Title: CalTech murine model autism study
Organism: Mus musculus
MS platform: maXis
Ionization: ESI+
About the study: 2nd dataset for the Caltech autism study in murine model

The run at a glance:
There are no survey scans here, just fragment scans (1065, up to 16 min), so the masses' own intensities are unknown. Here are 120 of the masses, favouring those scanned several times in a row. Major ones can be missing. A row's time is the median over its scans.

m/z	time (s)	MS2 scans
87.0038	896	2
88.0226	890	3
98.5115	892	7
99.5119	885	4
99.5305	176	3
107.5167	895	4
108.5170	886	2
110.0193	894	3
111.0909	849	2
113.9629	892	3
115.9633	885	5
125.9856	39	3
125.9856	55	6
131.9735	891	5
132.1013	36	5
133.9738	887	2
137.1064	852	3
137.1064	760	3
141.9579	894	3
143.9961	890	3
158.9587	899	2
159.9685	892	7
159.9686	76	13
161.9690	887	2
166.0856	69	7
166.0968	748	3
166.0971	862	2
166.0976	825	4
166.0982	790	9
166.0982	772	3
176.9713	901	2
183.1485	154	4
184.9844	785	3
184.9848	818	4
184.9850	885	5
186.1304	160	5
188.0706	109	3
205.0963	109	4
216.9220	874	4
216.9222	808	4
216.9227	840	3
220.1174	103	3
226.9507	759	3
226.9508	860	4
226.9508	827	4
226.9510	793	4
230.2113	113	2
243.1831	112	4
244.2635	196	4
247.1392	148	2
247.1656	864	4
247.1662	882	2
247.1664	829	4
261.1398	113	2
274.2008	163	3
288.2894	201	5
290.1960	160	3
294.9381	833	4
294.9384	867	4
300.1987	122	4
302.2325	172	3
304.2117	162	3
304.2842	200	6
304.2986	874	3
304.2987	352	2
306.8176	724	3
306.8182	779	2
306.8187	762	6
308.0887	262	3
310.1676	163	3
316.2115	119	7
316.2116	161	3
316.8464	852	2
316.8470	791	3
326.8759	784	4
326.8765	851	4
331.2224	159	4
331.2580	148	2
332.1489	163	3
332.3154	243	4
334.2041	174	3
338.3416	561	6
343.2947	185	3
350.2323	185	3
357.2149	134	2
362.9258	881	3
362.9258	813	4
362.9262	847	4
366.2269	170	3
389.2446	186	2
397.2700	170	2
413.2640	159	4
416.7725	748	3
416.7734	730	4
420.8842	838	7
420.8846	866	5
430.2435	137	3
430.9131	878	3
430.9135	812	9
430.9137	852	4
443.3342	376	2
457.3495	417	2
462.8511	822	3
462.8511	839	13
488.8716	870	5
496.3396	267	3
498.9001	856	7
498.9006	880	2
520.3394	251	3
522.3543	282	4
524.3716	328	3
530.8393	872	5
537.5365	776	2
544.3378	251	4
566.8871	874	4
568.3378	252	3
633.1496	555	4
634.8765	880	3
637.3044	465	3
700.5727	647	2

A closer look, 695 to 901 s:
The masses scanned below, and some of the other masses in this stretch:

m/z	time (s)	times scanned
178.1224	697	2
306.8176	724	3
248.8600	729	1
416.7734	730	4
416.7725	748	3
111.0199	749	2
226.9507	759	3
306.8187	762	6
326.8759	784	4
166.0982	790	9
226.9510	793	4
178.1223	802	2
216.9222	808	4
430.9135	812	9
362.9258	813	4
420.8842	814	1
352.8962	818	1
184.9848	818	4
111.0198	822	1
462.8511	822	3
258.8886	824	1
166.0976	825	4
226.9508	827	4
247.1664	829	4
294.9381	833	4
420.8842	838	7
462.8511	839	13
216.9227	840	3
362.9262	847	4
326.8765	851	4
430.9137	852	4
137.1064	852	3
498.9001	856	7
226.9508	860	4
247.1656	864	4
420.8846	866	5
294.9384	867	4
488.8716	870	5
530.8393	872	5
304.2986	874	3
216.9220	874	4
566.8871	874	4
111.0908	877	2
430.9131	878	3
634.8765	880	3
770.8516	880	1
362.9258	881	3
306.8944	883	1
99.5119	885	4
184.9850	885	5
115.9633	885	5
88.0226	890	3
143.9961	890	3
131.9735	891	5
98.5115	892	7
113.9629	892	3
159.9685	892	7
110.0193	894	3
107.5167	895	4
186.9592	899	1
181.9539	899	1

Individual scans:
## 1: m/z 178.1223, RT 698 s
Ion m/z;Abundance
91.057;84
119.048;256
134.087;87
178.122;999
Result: Ion formula C11H16NO+; adduct and structure open.

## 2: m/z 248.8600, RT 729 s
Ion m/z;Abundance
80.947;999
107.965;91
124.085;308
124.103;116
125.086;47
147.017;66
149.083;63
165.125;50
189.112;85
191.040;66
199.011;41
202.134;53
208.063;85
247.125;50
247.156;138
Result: Likely inorganic or metal-containing ion.

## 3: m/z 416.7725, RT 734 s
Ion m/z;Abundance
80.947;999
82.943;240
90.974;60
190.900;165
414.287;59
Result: Likely inorganic or metal-containing ion.

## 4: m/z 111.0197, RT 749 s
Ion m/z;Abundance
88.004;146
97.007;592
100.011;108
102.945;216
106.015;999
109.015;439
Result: Ion formula C2H8O3P+; adduct and structure open. This scan alone may not settle the call. Much of the strong signal is not assigned to this ion.

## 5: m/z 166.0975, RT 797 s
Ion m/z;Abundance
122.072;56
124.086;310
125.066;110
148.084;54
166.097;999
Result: C8H12N3O+; most likely C8H11N3O as [M+H]+. No structure assigned.
Structure candidates for C8H11N3O [M+H]+, most likely first:
- 0.10 CC(=O)Nc1cc(C)cc(N)n1 (in silico)
- 0.04 CC(=O)Nc1nc(N)ccc1C (in silico)
- 0.03 CC(=O)Nc1ccc(C)c(N)n1 (in silico)
- 0.83 not listed

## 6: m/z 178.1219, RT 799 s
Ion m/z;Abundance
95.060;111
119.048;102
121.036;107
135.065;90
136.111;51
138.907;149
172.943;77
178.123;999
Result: Mass differences fit C2H2O to 136.111, C3H9N to 119.048. Ion formula probably C11H16NO+. This scan alone may not settle the call.

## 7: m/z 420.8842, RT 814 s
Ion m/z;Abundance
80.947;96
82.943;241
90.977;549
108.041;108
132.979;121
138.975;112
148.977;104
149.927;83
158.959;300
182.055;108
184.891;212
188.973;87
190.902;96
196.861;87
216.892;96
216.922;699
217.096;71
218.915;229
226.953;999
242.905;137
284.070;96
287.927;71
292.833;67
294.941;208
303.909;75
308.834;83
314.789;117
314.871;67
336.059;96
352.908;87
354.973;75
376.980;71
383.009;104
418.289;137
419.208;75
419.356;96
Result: Likely inorganic or metal-containing ion. This scan alone may not settle the call.

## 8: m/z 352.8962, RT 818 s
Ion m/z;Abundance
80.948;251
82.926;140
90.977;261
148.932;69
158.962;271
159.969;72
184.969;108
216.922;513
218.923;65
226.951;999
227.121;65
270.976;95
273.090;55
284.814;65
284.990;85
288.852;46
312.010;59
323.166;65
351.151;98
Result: Likely inorganic or metal-containing ion.

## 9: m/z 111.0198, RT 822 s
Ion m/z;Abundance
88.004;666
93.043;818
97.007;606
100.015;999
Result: Ion formula probably C2H8O3P+. This scan alone may not settle the call.

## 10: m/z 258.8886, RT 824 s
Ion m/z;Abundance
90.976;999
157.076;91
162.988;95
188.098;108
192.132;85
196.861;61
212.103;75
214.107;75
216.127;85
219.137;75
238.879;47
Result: Likely inorganic or metal-containing ion. This scan alone may not settle the call.

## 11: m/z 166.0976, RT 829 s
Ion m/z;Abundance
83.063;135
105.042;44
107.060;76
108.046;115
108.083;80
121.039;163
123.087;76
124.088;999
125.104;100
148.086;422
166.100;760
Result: Mass differences fit H2O to 148.086, C2H2O to 124.088, C2H7N to 121.039. Tentative formulas, best first: C8H12N3O+, score 0.88. The first would be C8H11N3O as [M+H]+.

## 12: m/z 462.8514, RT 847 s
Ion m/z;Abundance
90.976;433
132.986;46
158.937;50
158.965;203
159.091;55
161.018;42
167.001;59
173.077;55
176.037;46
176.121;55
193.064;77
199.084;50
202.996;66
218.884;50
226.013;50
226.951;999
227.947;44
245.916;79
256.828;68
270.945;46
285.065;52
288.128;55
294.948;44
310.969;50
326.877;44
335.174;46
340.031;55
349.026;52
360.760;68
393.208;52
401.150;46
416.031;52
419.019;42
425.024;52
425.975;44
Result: Likely inorganic or metal-containing ion. This scan alone may not settle the call.

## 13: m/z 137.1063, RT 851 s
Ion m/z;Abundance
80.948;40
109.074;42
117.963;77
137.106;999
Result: Mass differences fit C2H4 to 109.074. Ion formula C8H13N2+; adduct and structure open. This scan alone may not settle the call.

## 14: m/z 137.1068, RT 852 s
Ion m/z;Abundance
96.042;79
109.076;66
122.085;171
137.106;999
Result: C8H13N2+; most likely C8H12N2 as [M+H]+. No structure assigned.
Structure candidates for C8H12N2 [M+H]+, most likely first:
- 0.35 2-ethyl-3,5-dimethylpyrazine, CCc1ncc(C)nc1C
- 0.10 2-methyl-4,6,7,8-tetrahydropyrrolo[1,2-a]pyrimidine, CC1=CCN2CCCC2=N1
- 0.10 2,5-diethylpyrazine, CCc1cnc(CC)cn1
- 0.08 N,n-dimethyl-1,4-phenylenediamine, CN(C)c1ccc(N)cc1
- 0.37 not listed

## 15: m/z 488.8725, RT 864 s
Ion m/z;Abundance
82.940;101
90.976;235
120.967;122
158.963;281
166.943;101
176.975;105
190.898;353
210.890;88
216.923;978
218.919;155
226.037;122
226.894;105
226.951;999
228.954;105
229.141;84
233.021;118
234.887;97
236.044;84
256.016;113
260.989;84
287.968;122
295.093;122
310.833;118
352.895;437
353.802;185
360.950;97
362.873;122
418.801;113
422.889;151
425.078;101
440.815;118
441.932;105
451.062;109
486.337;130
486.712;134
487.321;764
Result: Likely inorganic or metal-containing ion. This scan alone may not settle the call.

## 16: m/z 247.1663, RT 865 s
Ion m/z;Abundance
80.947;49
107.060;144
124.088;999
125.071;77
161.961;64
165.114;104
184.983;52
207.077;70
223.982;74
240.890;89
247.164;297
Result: Ion formula C12H19N6+; adduct and structure open.

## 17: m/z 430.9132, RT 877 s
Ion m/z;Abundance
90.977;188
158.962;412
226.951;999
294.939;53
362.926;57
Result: Likely salt cluster ion.

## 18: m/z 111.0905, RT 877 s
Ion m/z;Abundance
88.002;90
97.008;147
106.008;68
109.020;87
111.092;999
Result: Ion formula probably C6H11N2+. This scan alone may not settle the call.

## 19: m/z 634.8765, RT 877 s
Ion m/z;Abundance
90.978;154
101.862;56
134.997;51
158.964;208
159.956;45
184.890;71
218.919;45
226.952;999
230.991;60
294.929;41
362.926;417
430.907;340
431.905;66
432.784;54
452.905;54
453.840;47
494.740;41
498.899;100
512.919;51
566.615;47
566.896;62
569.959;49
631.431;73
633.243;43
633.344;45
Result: Likely salt cluster ion.

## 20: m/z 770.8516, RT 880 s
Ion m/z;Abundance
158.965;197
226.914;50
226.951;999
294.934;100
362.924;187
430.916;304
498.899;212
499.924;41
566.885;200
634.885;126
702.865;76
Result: Likely salt cluster ion.

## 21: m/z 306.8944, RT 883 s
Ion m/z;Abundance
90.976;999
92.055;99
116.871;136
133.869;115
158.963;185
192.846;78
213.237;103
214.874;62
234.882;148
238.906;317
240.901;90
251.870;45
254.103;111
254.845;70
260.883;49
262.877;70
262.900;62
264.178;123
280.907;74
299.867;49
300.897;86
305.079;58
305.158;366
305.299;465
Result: Likely inorganic or metal-containing ion.

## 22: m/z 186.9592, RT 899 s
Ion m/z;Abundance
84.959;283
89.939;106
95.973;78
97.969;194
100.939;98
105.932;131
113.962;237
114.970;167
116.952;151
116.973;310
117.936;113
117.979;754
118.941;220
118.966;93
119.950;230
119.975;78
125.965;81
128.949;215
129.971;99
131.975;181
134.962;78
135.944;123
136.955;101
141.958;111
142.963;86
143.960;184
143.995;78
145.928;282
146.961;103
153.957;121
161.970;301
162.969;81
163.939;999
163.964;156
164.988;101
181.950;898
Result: Likely inorganic or metal-containing ion.

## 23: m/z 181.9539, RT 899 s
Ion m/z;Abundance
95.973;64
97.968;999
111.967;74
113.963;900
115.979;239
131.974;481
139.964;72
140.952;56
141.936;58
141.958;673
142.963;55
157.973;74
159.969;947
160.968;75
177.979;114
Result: Likely inorganic or metal-containing ion.

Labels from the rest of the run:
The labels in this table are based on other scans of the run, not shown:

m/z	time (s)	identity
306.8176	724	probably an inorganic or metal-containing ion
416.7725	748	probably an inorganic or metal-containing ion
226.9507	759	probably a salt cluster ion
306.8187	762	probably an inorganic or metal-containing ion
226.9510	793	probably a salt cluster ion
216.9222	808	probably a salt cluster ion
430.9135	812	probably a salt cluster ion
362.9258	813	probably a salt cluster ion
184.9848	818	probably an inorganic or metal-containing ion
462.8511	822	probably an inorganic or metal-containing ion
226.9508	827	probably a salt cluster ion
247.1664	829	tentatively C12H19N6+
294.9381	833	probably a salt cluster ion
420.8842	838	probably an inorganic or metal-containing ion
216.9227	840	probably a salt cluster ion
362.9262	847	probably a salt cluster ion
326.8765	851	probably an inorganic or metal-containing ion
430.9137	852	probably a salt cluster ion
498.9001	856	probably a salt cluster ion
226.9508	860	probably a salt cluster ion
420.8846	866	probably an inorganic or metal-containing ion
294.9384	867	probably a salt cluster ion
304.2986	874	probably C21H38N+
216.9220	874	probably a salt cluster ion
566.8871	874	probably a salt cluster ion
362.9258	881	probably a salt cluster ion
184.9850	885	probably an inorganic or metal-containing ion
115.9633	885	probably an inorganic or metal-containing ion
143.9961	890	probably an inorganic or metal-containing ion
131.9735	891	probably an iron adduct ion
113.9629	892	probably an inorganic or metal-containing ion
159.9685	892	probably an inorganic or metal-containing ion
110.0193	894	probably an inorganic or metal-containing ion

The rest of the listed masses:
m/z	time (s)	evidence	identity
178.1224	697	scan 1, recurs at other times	C11H16NO+ (perhaps background, or a peak's tail)
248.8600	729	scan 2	probably an inorganic or metal-containing ion
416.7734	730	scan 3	probably an inorganic or metal-containing ion
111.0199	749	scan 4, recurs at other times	probably C2H8O3P+ (the spectrum may be mixed) (perhaps background, or a peak's tail)
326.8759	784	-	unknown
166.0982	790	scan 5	probably C8H11N3O [M+H]+
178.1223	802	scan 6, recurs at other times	tentatively C11H16NO+ (perhaps background, or a peak's tail)
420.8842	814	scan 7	probably an inorganic or metal-containing ion
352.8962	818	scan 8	probably an inorganic or metal-containing ion
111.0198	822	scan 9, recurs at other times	tentatively C2H8O3P+ (perhaps background, or a peak's tail)
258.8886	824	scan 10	probably an inorganic or metal-containing ion
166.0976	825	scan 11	unknown
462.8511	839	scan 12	probably an inorganic or metal-containing ion
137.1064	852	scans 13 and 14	probably C8H12N2 [M+H]+
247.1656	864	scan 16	C12H19N6+
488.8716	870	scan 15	probably an inorganic or metal-containing ion
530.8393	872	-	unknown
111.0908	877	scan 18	tentatively C6H11N2+
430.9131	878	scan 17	probably a salt cluster ion
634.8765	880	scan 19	probably a salt cluster ion
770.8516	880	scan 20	probably a salt cluster ion
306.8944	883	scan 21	probably an inorganic or metal-containing ion
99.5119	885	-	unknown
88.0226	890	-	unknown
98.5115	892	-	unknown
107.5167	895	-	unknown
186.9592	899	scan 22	probably an inorganic or metal-containing ion
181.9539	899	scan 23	probably an inorganic or metal-containing ion